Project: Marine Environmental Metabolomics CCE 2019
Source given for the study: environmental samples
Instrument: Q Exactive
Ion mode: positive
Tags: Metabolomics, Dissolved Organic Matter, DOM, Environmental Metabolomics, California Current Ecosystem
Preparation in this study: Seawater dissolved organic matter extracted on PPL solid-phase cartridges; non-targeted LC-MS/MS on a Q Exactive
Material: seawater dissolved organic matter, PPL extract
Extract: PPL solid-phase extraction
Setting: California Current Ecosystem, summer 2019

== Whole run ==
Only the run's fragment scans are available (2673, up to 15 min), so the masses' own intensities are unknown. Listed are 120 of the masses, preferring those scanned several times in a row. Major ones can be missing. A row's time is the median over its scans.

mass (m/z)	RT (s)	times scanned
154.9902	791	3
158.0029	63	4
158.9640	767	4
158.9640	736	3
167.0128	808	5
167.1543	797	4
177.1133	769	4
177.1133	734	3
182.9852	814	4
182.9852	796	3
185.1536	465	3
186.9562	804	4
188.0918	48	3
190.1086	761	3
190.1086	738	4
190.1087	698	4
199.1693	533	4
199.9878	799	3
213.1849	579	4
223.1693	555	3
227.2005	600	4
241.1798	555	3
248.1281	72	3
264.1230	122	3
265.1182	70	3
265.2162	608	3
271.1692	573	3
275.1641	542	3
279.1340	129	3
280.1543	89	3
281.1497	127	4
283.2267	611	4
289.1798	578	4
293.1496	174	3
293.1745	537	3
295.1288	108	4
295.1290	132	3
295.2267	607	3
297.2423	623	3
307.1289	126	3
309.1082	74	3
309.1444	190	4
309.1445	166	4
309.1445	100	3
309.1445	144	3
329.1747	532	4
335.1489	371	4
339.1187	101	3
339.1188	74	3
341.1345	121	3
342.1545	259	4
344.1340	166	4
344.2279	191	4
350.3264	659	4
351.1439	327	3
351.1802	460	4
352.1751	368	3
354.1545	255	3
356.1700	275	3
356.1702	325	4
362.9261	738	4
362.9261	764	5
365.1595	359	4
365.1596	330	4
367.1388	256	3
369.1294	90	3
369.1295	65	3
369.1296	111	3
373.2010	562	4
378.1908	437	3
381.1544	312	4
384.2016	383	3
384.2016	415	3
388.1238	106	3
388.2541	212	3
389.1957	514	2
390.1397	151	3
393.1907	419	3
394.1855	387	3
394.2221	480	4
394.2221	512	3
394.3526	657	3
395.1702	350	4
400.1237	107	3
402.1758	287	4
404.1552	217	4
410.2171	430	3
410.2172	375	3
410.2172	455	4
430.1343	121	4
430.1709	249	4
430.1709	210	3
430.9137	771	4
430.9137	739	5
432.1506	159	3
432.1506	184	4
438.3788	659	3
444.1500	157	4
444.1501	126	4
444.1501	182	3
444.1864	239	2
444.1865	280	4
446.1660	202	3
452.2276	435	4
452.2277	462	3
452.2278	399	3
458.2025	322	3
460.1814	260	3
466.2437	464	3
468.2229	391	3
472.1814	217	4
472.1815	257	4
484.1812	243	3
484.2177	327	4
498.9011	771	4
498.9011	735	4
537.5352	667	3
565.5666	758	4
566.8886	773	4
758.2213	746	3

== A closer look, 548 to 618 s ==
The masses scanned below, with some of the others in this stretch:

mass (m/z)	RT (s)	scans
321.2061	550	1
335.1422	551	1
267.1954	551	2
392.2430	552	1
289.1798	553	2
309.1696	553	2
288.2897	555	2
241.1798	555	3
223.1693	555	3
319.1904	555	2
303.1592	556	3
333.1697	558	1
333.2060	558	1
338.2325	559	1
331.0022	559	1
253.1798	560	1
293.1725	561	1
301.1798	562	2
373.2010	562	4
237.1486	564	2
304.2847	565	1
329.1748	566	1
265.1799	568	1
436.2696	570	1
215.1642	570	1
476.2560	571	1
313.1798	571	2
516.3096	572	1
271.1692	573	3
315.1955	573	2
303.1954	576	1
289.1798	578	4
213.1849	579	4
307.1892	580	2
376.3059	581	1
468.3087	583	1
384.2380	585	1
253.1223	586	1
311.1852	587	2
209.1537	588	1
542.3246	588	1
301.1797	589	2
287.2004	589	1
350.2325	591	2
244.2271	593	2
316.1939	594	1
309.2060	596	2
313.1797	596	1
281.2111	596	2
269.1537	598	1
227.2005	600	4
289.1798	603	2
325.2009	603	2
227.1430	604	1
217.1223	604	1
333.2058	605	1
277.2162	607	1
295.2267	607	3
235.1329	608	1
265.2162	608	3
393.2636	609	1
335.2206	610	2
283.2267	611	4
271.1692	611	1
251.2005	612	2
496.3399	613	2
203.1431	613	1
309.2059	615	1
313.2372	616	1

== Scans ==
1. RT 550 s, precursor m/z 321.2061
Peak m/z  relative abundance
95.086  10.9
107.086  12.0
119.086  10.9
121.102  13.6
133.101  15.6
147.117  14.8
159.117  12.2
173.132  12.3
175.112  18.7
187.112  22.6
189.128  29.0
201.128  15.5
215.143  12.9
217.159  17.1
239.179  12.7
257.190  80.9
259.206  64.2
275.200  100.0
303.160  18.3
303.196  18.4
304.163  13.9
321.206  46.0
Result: Likely formula C19H28O4 ([M+H]+, ion C19H29O4+).
Peak assignments:
  m/z 321.206 C19H29O4+ precursor
  m/z 303.196 C19H27O3+ (H2O lost)
  m/z 259.206 C18H27O+ (CH2O3 lost)
  m/z 257.190 C18H25O+ (CH2O2 + H2O lost)
  m/z 239.179 C18H23+
  m/z 217.159 C15H21O+ (C4H8O3 lost)
  m/z 215.143 C15H19O+ (C4H10O3 lost)
  m/z 201.128 C14H17O+ (C5H12O3 lost)
  m/z 189.128 C13H17O+ (C6H12O3 lost)
  m/z 187.112 C13H15O+ (C6H14O3 lost)
  m/z 175.112 C12H15O+ (C7H14O3 lost)
  m/z 173.132 C13H17+ (C6H12O4 lost)
  m/z 159.117 C12H15+ (C7H14O4 lost)
  m/z 147.117 C11H15+ (C8H14O4 lost)
  m/z 133.101 C10H13+ (C9H16O4 lost)
  m/z 121.102 C9H13+
  m/z 119.086 C9H11+
  m/z 107.086 C8H11+
  m/z 95.086 C7H11+

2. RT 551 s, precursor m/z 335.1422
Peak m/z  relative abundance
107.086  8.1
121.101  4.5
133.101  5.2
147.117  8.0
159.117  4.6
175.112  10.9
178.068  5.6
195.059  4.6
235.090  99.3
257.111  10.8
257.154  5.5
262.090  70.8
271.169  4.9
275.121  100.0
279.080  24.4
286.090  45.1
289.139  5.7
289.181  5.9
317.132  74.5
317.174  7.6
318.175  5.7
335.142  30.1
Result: Neutral losses: H2O to 317.132, C4H8 to 279.080, C2H4O2 to 275.121. Fragments with one fitting formula: 147.117 C11H15+, 133.101 C10H13+, 107.086 C8H11+. No confident formula. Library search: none.

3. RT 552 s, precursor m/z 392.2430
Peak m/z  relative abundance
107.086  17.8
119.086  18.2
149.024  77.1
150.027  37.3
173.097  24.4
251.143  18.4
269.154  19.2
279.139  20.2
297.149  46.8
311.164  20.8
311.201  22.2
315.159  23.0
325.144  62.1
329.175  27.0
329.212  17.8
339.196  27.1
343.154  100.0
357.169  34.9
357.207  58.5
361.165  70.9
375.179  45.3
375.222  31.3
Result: Likely formula C22H30O5 ([M+NH4]+, ion C22H34NO5+).
Peak assignments:
  m/z 357.207 C22H29O4+ (H2O + NH3 lost)
  m/z 339.196 C22H27O3+ (2 H2O + NH3 lost)
  m/z 329.212 C21H29O3+ (CH5NO2 lost)
  m/z 311.201 C21H27O2+
  m/z 297.149 C19H21O3+
  m/z 279.139 C19H19O2+
  m/z 149.024 C8H5O3+
  m/z 119.086 C9H11+
  m/z 107.086 C8H11+

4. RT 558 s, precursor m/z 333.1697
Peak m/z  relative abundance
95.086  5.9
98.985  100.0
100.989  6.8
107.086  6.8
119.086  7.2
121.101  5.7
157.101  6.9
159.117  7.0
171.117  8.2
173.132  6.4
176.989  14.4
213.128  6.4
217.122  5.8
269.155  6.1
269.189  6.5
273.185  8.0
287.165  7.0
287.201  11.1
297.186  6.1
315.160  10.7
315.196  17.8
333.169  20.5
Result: The ion is C19H25O5+. This scan alone may not settle the call. Much of the strong signal is not assigned to this ion.

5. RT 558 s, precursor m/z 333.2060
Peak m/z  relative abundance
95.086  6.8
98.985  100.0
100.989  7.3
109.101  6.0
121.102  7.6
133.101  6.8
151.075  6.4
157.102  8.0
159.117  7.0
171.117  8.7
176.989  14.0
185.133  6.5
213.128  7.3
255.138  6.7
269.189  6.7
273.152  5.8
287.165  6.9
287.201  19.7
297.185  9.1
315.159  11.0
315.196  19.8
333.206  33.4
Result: The ion is C20H29O4+. Much of the strong signal is not assigned to this ion.

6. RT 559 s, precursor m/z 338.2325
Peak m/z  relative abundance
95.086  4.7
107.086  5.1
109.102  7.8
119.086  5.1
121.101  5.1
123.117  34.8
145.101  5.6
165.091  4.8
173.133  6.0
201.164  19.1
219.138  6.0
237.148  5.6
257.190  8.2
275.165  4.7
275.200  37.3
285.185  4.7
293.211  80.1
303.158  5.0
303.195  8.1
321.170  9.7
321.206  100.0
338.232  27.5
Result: Likely formula C19H28O4 ([M+NH4]+, ion C19H32NO4+).

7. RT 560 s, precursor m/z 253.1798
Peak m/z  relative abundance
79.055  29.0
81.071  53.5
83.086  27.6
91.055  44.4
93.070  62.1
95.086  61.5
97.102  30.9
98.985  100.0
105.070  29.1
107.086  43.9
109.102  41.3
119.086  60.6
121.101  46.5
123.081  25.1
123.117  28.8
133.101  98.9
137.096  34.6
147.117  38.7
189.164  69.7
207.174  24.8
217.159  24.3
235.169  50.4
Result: The ion is C15H25O3+.
Peak assignments:
  m/z 235.169 C15H23O2+ (H2O lost)
  m/z 217.159 C15H21O+ (2 H2O lost)
  m/z 207.174 C14H23O+ (CH2O2 lost)
  m/z 189.164 C14H21+ (CH2O2 + H2O lost)
  m/z 147.117 C11H15+ (C4H10O3 lost)
  m/z 137.096 C9H13O+ (C6H12O2 lost)
  m/z 133.101 C10H13+ (C5H12O3 lost)
  m/z 123.117 C9H15+ (C6H10O3 lost)
  m/z 123.081 C8H11O+ (C7H14O2 lost)
  m/z 121.101 C9H13+ (C6H12O3 lost)
  m/z 119.086 C9H11+ (C6H14O3 lost)
  m/z 109.102 C8H13+ (C7H12O3 lost)
  m/z 107.086 C8H11+ (C7H14O3 lost)
  m/z 105.070 C8H9+ (C7H16O3 lost)
  m/z 97.102 C7H13+ (C8H12O3 lost)
  m/z 95.086 C7H11+ (C8H14O3 lost)
  m/z 93.070 C7H9+ (C8H16O3 lost)
  m/z 91.055 C7H7+ (C8H18O3 lost)
  m/z 83.086 C6H11+ (C9H14O3 lost)
  m/z 81.071 C6H9+ (C9H16O3 lost)
  m/z 79.055 C6H7+ (C9H18O3 lost)

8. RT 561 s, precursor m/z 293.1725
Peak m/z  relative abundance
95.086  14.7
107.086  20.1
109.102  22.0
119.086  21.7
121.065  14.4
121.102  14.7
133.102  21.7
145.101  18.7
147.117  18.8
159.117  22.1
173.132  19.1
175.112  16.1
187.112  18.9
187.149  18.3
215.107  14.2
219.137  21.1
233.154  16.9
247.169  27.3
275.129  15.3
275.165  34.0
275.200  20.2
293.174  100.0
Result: Likely formula C15H26O4 ([M+Na]+, ion C15H26NaO4+). This ion alone may not settle the call.
Peak assignments:
  m/z 293.174 C15H26NaO4+ precursor
  m/z 233.154 C15H21O2+
  m/z 219.137 C12H20NaO2+ (C3H6O2 lost)
  m/z 187.149 C14H19+
  m/z 187.112 C13H15O+
  m/z 175.112 C12H15O+
  m/z 173.132 C13H17+
  m/z 159.117 C12H15+
  m/z 147.117 C11H15+
  m/z 133.102 C10H13+
  m/z 121.102 C9H13+ (C6H13NaO4 lost)
  m/z 121.065 C8H9O+
  m/z 119.086 C9H11+
  m/z 109.102 C8H13+ (C7H13NaO4 lost)
  m/z 107.086 C8H11+ (C7H15NaO4 lost)
  m/z 95.086 C7H11+ (C8H15NaO4 lost)

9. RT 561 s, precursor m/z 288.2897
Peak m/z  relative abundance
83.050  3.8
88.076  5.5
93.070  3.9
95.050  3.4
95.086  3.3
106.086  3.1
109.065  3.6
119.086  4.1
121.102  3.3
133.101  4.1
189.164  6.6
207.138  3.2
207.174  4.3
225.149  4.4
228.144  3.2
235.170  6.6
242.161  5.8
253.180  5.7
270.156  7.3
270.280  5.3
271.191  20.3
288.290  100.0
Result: Ion formula probably C17H38NO2+.

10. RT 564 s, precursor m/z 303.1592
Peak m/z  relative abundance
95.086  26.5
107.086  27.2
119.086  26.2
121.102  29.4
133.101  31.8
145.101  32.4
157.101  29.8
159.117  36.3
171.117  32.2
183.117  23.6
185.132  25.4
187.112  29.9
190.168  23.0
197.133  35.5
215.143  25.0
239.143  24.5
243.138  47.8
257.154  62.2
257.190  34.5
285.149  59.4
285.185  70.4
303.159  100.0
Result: The ion is C18H23O4+.
Peak assignments:
  m/z 303.159 C18H23O4+ precursor
  m/z 285.149 C18H21O3+ (H2O lost)
  m/z 257.154 C17H21O2+ (CH2O2 lost)
  m/z 243.138 C16H19O2+ (C2H4O2 lost)
  m/z 239.143 C17H19O+ (CH2O2 + H2O lost)
  m/z 197.133 C15H17+ (C3H6O4 lost)
  m/z 187.112 C13H15O+ (C5H8O3 lost)
  m/z 185.132 C14H17+ (C4H6O4 lost)
  m/z 183.117 C14H15+ (C4H8O4 lost)
  m/z 171.117 C13H15+ (C5H8O4 lost)
  m/z 159.117 C12H15+ (C6H8O4 lost)
  m/z 133.101 C10H13+ (C8H10O4 lost)
  m/z 121.102 C9H13+ (C9H10O4 lost)
  m/z 119.086 C9H11+ (C9H12O4 lost)
  m/z 107.086 C8H11+ (C10H12O4 lost)
  m/z 95.086 C7H11+

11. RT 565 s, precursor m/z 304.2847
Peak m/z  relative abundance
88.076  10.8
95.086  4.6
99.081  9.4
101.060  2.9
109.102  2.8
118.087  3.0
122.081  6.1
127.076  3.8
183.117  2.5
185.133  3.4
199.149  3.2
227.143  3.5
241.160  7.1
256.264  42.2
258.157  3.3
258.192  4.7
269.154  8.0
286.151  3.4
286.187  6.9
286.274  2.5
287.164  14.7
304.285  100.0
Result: Ion formula probably C17H38NO3+.
Peak assignments:
  m/z 304.285 C17H38NO3+ precursor
  m/z 256.264 C16H34NO+ (CH4O2 lost)
  m/z 127.076 C7H11O2+
  m/z 122.081 C4H12NO3+ (C13H26 lost)
  m/z 118.087 C5H12NO2+ (C12H26O lost)
  m/z 109.102 C8H13+
  m/z 101.060 C5H9O2+
  m/z 99.081 C6H11O+
  m/z 95.086 C7H11+
  m/z 88.076 C4H10NO+

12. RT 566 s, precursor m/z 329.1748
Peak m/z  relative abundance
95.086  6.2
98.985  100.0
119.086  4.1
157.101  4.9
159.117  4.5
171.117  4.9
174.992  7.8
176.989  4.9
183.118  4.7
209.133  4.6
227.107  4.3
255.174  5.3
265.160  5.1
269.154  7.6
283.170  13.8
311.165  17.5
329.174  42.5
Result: The ion is C20H25O4+. Much of the strong signal is not assigned to this ion.

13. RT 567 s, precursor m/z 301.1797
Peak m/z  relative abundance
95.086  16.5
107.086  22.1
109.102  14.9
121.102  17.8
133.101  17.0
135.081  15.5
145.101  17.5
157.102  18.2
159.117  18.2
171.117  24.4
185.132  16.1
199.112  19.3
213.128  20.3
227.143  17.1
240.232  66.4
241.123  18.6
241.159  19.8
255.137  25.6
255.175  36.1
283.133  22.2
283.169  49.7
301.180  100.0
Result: The ion is C19H25O3+.
Peak assignments:
  m/z 301.180 C19H25O3+ precursor
  m/z 283.169 C19H23O2+ (H2O lost)
  m/z 255.175 C18H23O+ (CH2O2 lost)
  m/z 241.159 C17H21O+ (C2H4O2 lost)
  m/z 241.123 C16H17O2+ (C3H8O lost)
  m/z 227.143 C16H19O+ (C3H6O2 lost)
  m/z 213.128 C15H17O+ (C4H8O2 lost)
  m/z 199.112 C14H15O+ (C5H10O2 lost)
  m/z 185.132 C14H17+ (C5H8O3 lost)
  m/z 171.117 C13H15+ (C6H10O3 lost)
  m/z 159.117 C12H15+ (C7H10O3 lost)
  m/z 135.081 C9H11O+ (C10H14O2 lost)
  m/z 133.101 C10H13+ (C9H12O3 lost)
  m/z 121.102 C9H13+ (C10H12O3 lost)
  m/z 109.102 C8H13+ (C11H12O3 lost)
  m/z 107.086 C8H11+ (C11H14O3 lost)
  m/z 95.086 C7H11+

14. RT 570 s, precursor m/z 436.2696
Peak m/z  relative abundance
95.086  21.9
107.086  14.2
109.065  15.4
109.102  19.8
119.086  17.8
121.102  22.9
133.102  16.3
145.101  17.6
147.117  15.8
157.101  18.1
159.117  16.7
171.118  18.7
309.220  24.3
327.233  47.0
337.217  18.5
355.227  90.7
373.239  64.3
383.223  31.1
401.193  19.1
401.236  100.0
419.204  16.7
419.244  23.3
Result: Likely formula C24H34O6 ([M+NH4]+, ion C24H38NO6+).
Ranked candidates for C24H34O6 [M+NH4]+:
  CC(C)C1=CC23CCC4C(C)(C(=O)O)CCCC4(C)C2CC1C(C(=O)O)C3C(=O)O (16%)
  CC(C)C1=CC23CCC4C(C)(C(=O)O)CCCC4(C)C2CC1C(OC=O)C3C(=O)O (4%)
  none of these (80%)
Peak assignments:
  m/z 419.244 C24H35O6+ (NH3 lost)
  m/z 383.223 C24H31O4+ (2 H2O + NH3 lost)
  m/z 373.239 C23H33O4+ (CH5NO2 lost)
  m/z 355.227 C23H31O3+
  m/z 337.217 C23H29O2+
  m/z 327.233 C22H31O2+ (C2H7NO4 lost)
  m/z 171.118 C13H15+
  m/z 159.117 C12H15+
  m/z 147.117 C11H15+
  m/z 133.102 C10H13+
  m/z 121.102 C9H13+
  m/z 119.086 C9H11+
  m/z 109.102 C8H13+
  m/z 109.065 C7H9O+
  m/z 107.086 C8H11+
  m/z 95.086 C7H11+

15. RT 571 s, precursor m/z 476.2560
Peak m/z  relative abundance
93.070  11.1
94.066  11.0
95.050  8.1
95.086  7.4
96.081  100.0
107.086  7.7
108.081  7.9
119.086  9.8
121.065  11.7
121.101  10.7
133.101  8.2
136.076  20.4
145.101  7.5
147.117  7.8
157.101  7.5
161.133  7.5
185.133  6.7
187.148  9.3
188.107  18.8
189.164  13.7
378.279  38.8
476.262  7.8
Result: Neutral losses: H3PO4 to 378.279. Fragments with one fitting formula: 161.133 C12H17+, 147.117 C11H15+, 136.076 C8H10NO+, 133.101 C10H13+, 121.101 C9H13+, 121.065 C8H9O+, 119.086 C9H11+, 108.081 C7H10N+, 107.086 C8H11+, 96.081 C6H10N+, 95.086 C7H11+, 95.050 C6H7O+, 94.066 C6H8N+, 93.070 C7H9+. Commonly read as 136.076 (tyrosine immonium), though other structures fit. Formula candidates: C26H39NO5P+ 0.37. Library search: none.

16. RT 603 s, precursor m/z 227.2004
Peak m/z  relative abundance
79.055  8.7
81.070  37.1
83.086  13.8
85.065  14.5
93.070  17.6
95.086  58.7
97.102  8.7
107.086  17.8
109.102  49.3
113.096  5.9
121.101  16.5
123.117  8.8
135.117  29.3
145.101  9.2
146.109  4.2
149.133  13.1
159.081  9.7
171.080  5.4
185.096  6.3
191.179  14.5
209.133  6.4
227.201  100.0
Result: The ion is C14H27O2+.
Peak assignments:
  m/z 227.201 C14H27O2+ precursor
  m/z 191.179 C14H23+ (2 H2O lost)
  m/z 149.133 C11H17+
  m/z 123.117 C9H15+ (C5H12O2 lost)
  m/z 121.101 C9H13+
  m/z 113.096 C7H13O+ (C7H14O lost)
  m/z 109.102 C8H13+ (C6H14O2 lost)
  m/z 107.086 C8H11+
  m/z 97.102 C7H13+ (C7H14O2 lost)
  m/z 95.086 C7H11+ (C7H16O2 lost)
  m/z 93.070 C7H9+
  m/z 85.065 C5H9O+ (C9H18O lost)
  m/z 83.086 C6H11+ (C8H16O2 lost)
  m/z 81.070 C6H9+ (C8H18O2 lost)
  m/z 79.055 C6H7+

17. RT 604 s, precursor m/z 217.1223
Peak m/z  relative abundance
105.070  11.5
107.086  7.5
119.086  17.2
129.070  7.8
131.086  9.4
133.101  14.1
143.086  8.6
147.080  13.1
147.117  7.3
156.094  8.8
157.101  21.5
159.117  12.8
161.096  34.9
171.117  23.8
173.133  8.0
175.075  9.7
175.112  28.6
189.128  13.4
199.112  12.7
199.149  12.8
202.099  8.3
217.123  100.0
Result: The ion is C14H17O2+.
Peak assignments:
  m/z 217.123 C14H17O2+ precursor
  m/z 202.099 C13H14O2+•
  m/z 199.112 C14H15O+ (H2O lost)
  m/z 189.128 C13H17O+ (CO lost)
  m/z 175.112 C12H15O+ (C2H2O lost)
  m/z 175.075 C11H11O2+ (C3H6 lost)
  m/z 173.133 C13H17+ (CO2 lost)
  m/z 171.117 C13H15+ (CH2O2 lost)
  m/z 161.096 C11H13O+ (C3H4O lost)
  m/z 159.117 C12H15+ (C2H2O2 lost)
  m/z 156.094 C12H12+•
  m/z 147.117 C11H15+ (C3H2O2 lost)
  m/z 147.080 C10H11O+ (C4H6O lost)
  m/z 143.086 C11H11+ (C3H6O2 lost)
  m/z 133.101 C10H13+ (C4H4O2 lost)
  m/z 131.086 C10H11+ (C4H6O2 lost)
  m/z 129.070 C10H9+ (C4H8O2 lost)
  m/z 119.086 C9H11+ (C5H6O2 lost)
  m/z 107.086 C8H11+ (C6H6O2 lost)
  m/z 105.070 C8H9+ (C6H8O2 lost)

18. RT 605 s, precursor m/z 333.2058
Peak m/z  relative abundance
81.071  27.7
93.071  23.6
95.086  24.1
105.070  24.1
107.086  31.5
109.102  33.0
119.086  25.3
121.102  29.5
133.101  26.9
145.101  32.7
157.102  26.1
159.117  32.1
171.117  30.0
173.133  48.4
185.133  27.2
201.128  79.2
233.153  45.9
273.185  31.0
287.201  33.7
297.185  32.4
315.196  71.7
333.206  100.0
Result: The ion is C20H29O4+.
Peak assignments:
  m/z 333.206 C20H29O4+ precursor
  m/z 315.196 C20H27O3+ (H2O lost)
  m/z 297.185 C20H25O2+ (2 H2O lost)
  m/z 287.201 C19H27O2+ (CH2O2 lost)
  m/z 273.185 C18H25O2+ (C2H4O2 lost)
  m/z 201.128 C14H17O+ (C6H12O3 lost)
  m/z 185.133 C14H17+ (C6H12O4 lost)
  m/z 173.133 C13H17+ (C7H12O4 lost)
  m/z 171.117 C13H15+ (C7H14O4 lost)
  m/z 159.117 C12H15+ (C8H14O4 lost)
  m/z 133.101 C10H13+
  m/z 121.102 C9H13+
  m/z 119.086 C9H11+
  m/z 109.102 C8H13+
  m/z 107.086 C8H11+
  m/z 105.070 C8H9+
  m/z 95.086 C7H11+
  m/z 93.071 C7H9+
  m/z 81.071 C6H9+

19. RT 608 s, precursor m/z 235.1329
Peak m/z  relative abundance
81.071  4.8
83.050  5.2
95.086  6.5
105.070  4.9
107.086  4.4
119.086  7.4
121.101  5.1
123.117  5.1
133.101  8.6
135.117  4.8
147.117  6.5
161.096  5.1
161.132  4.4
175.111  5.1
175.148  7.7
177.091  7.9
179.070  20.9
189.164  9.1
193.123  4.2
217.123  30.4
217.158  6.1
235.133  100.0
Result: The ion is C14H19O3+.
Peak assignments:
  m/z 235.133 C14H19O3+ precursor
  m/z 217.123 C14H17O2+ (H2O lost)
  m/z 193.123 C12H17O2+ (C2H2O lost)
  m/z 179.070 C10H11O3+ (C4H8 lost)
  m/z 177.091 C11H13O2+ (C3H6O lost)
  m/z 175.111 C12H15O+ (C2H4O2 lost)
  m/z 161.132 C12H17+ (C2H2O3 lost)
  m/z 161.096 C11H13O+ (C3H6O2 lost)
  m/z 147.117 C11H15+ (C3H4O3 lost)
  m/z 135.117 C10H15+ (C4H4O3 lost)
  m/z 133.101 C10H13+ (C4H6O3 lost)
  m/z 123.117 C9H15+ (C5H4O3 lost)
  m/z 121.101 C9H13+ (C5H6O3 lost)
  m/z 119.086 C9H11+ (C5H8O3 lost)
  m/z 107.086 C8H11+ (C6H8O3 lost)
  m/z 105.070 C8H9+ (C6H10O3 lost)
  m/z 95.086 C7H11+ (C7H8O3 lost)
  m/z 83.050 C5H7O+ (C9H12O2 lost)
  m/z 81.071 C6H9+ (C8H10O3 lost)

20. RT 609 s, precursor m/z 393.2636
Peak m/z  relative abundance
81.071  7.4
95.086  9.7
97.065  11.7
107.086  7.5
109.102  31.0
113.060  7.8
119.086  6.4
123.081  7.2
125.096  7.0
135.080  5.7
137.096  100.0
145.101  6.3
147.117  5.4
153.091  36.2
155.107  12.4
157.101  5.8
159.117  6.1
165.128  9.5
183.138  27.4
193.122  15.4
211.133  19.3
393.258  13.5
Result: The ion is C23H37O5+.
Peak assignments:
  m/z 193.122 C12H17O2+
  m/z 183.138 C11H19O2+
  m/z 165.128 C11H17O+
  m/z 159.117 C12H15+
  m/z 155.107 C9H15O2+
  m/z 153.091 C9H13O2+
  m/z 147.117 C11H15+
  m/z 137.096 C9H13O+
  m/z 135.080 C9H11O+
  m/z 125.096 C8H13O+
  m/z 123.081 C8H11O+
  m/z 119.086 C9H11+
  m/z 113.060 C6H9O2+
  m/z 109.102 C8H13+
  m/z 107.086 C8H11+
  m/z 97.065 C6H9O+
  m/z 95.086 C7H11+
  m/z 81.071 C6H9+

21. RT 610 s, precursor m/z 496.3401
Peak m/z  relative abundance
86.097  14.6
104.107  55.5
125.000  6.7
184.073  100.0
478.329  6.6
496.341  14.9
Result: lysophosphatidylcholine; LPC 16:0; C24H50NO7P; [M+H]+.
Peak assignments:
  m/z 496.341 C24H51NO7P+ precursor
  m/z 184.073 C5H15NO4P+
  m/z 125.000 C2H6O4P+
  m/z 104.107 C5H14NO+
  m/z 86.097 C5H12N+

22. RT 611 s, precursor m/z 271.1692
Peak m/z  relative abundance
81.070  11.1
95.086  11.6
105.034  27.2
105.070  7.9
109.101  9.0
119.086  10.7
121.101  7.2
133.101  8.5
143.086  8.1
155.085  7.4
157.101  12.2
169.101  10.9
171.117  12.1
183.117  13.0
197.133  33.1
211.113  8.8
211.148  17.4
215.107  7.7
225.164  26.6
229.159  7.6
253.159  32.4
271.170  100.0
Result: The ion is C18H23O2+.
Peak assignments:
  m/z 271.170 C18H23O2+ precursor
  m/z 253.159 C18H21O+ (H2O lost)
  m/z 229.159 C16H21O+ (C2H2O lost)
  m/z 225.164 C17H21+ (CH2O2 lost)
  m/z 215.107 C14H15O2+ (C4H8 lost)
  m/z 211.148 C16H19+ (C2H4O2 lost)
  m/z 211.113 C15H15O+ (C3H8O lost)
  m/z 197.133 C15H17+ (C3H6O2 lost)
  m/z 183.117 C14H15+ (C4H8O2 lost)
  m/z 171.117 C13H15+ (C5H8O2 lost)
  m/z 169.101 C13H13+ (C5H10O2 lost)
  m/z 155.085 C12H11+ (C6H12O2 lost)
  m/z 143.086 C11H11+ (C7H12O2 lost)
  m/z 133.101 C10H13+ (C8H10O2 lost)
  m/z 121.101 C9H13+ (C9H10O2 lost)
  m/z 119.086 C9H11+ (C9H12O2 lost)
  m/z 109.101 C8H13+ (C10H10O2 lost)
  m/z 105.070 C8H9+ (C10H14O2 lost)
  m/z 105.034 C7H5O+ (C11H18O lost)
  m/z 95.086 C7H11+ (C11H12O2 lost)
  m/z 81.070 C6H9+ (C12H14O2 lost)

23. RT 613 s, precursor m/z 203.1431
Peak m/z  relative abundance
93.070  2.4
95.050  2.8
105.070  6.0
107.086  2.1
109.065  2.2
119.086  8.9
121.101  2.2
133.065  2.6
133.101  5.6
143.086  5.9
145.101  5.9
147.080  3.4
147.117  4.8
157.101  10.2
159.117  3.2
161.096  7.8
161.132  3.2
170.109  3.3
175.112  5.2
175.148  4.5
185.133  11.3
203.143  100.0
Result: The ion is C14H19O+.
Peak assignments:
  m/z 203.143 C14H19O+ precursor
  m/z 185.133 C14H17+ (H2O lost)
  m/z 175.148 C13H19+ (CO lost)
  m/z 175.112 C12H15O+ (C2H4 lost)
  m/z 170.109 C13H14+•
  m/z 161.132 C12H17+ (C2H2O lost)
  m/z 161.096 C11H13O+ (C3H6 lost)
  m/z 159.117 C12H15+ (C2H4O lost)
  m/z 147.117 C11H15+ (C3H4O lost)
  m/z 147.080 C10H11O+ (C4H8 lost)
  m/z 143.086 C11H11+ (C3H8O lost)
  m/z 133.101 C10H13+ (C4H6O lost)
  m/z 133.065 C9H9O+ (C5H10 lost)
  m/z 121.101 C9H13+ (C5H6O lost)
  m/z 119.086 C9H11+ (C5H8O lost)
  m/z 109.065 C7H9O+ (C7H10 lost)
  m/z 107.086 C8H11+ (C6H8O lost)
  m/z 105.070 C8H9+ (C6H10O lost)
  m/z 95.050 C6H7O+ (C8H12 lost)
  m/z 93.070 C7H9+ (C7H10O lost)

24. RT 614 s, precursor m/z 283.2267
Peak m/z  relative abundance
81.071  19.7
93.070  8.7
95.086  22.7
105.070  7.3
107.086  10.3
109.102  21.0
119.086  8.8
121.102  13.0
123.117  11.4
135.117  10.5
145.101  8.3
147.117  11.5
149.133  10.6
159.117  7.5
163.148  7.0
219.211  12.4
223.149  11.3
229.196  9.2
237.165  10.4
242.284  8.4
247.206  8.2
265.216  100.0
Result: Level 3: related to FA 18:2;O, with -CH2 (-14.0157 Da). So [M+H]+ of C17H30O3. The scaffold is a hypothesis.
Peak assignments:
  m/z 265.216 C17H29O2+ (H2O lost)
  m/z 247.206 C17H27O+ (2 H2O lost)
  m/z 229.196 C17H25+ (3 H2O lost)
  m/z 219.211 C16H27+ (CH2O2 + H2O lost)
  m/z 163.148 C12H19+ (C5H12O3 lost)
  m/z 149.133 C11H17+ (C6H14O3 lost)
  m/z 147.117 C11H15+
  m/z 135.117 C10H15+ (C7H16O3 lost)
  m/z 123.117 C9H15+ (C8H16O3 lost)
  m/z 121.102 C9H13+ (C8H18O3 lost)
  m/z 119.086 C9H11+
  m/z 109.102 C8H13+ (C9H18O3 lost)
  m/z 107.086 C8H11+ (C9H20O3 lost)
  m/z 105.070 C8H9+
  m/z 95.086 C7H11+ (C10H20O3 lost)
  m/z 93.070 C7H9+ (C10H22O3 lost)
  m/z 81.071 C6H9+

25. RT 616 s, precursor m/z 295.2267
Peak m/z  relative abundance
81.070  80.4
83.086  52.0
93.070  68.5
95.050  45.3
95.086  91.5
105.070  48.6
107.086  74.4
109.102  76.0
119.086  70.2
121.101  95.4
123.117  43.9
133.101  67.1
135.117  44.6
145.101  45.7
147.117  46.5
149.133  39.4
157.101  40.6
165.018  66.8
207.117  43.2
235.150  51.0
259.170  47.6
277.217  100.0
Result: The ion is C18H31O3+.
Peak assignments:
  m/z 277.217 C18H29O2+ (H2O lost)
  m/z 149.133 C11H17+ (C7H14O3 lost)
  m/z 147.117 C11H15+ (C7H16O3 lost)
  m/z 135.117 C10H15+ (C8H16O3 lost)
  m/z 133.101 C10H13+ (C8H18O3 lost)
  m/z 123.117 C9H15+ (C9H16O3 lost)
  m/z 121.101 C9H13+ (C9H18O3 lost)
  m/z 119.086 C9H11+ (C9H20O3 lost)
  m/z 109.102 C8H13+ (C10H18O3 lost)
  m/z 107.086 C8H11+ (C10H20O3 lost)
  m/z 105.070 C8H9+ (C10H22O3 lost)
  m/z 95.086 C7H11+
  m/z 95.050 C6H7O+
  m/z 93.070 C7H9+
  m/z 83.086 C6H11+
  m/z 81.070 C6H9+

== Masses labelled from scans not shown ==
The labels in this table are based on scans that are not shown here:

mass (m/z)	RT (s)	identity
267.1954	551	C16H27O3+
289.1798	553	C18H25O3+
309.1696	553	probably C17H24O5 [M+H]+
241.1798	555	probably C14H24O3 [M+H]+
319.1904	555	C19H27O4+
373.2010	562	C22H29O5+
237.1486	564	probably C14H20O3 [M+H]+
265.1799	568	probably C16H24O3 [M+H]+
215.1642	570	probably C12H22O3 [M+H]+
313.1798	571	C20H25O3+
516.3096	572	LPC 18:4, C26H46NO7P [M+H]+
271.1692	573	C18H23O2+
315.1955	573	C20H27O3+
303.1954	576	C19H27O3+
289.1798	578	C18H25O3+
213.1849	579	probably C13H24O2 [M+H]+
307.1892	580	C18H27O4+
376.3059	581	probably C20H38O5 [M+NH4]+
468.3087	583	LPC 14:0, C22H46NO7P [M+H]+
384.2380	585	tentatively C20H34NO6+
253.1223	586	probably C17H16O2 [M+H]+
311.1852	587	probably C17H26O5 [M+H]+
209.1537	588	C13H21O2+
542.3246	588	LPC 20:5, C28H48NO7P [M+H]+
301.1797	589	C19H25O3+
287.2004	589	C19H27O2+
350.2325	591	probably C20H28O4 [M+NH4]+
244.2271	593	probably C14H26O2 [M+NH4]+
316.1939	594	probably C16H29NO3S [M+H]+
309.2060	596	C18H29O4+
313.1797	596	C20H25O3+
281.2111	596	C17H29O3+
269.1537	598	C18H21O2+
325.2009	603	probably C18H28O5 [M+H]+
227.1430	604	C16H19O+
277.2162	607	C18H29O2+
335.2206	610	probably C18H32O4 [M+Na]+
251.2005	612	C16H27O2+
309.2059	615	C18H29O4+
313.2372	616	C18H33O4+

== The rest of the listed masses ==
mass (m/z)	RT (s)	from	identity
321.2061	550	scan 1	probably C19H28O4 [M+H]+
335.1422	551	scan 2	unknown
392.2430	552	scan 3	probably C22H30O5 [M+NH4]+
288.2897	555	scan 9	tentatively C17H38NO2+
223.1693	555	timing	probably [M+H-H2O]+ of the molecule that gives 241.1798 (C14H24O3)
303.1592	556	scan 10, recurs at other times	C18H23O4+ (perhaps background, or a peak's tail)
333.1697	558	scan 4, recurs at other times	probably C19H25O5+ (the spectrum may be mixed) (perhaps background, or a peak's tail)
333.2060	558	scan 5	probably C20H29O4+ (the spectrum may be mixed)
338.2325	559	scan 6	probably C19H28O4 [M+NH4]+
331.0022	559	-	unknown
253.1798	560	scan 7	C15H25O3+
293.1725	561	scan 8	probably C15H26O4 [M+Na]+
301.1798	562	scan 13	C19H25O3+
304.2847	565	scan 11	tentatively C17H38NO3+
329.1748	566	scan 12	probably C20H25O4+ (the spectrum may be mixed)
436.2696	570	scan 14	probably C24H34O6 [M+NH4]+
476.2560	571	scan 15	unknown
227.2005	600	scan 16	C14H27O2+
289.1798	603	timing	probably [M+H-2H2O]+ of the molecule that gives 325.2009 (C18H28O5)
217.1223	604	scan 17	C14H17O2+
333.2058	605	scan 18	C20H29O4+
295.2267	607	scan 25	C18H31O3+
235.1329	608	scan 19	C14H19O3+
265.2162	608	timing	probably [M+H-H2O]+ of the molecule that gives 283.2267 (C17H30O3)
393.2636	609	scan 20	C23H37O5+
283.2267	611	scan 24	probably C17H30O3 [M+H]+
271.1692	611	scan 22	C18H23O2+
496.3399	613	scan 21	LPC 16:0, C24H50NO7P [M+H]+
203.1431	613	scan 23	C14H19O+

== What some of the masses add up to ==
- At 555 s, 2 masses probably come from one molecule, C14H24O3: 241.1798 [M+H]+ and 223.1693 [M+H-H2O]+.
- At 603 s, 2 masses probably come from one molecule, C18H28O5: 325.2009 [M+H]+ and 289.1798 [M+H-2H2O]+.
- At 611 s, 2 masses probably come from one molecule, C17H30O3: 283.2267 [M+H]+ and 265.2162 [M+H-H2O]+.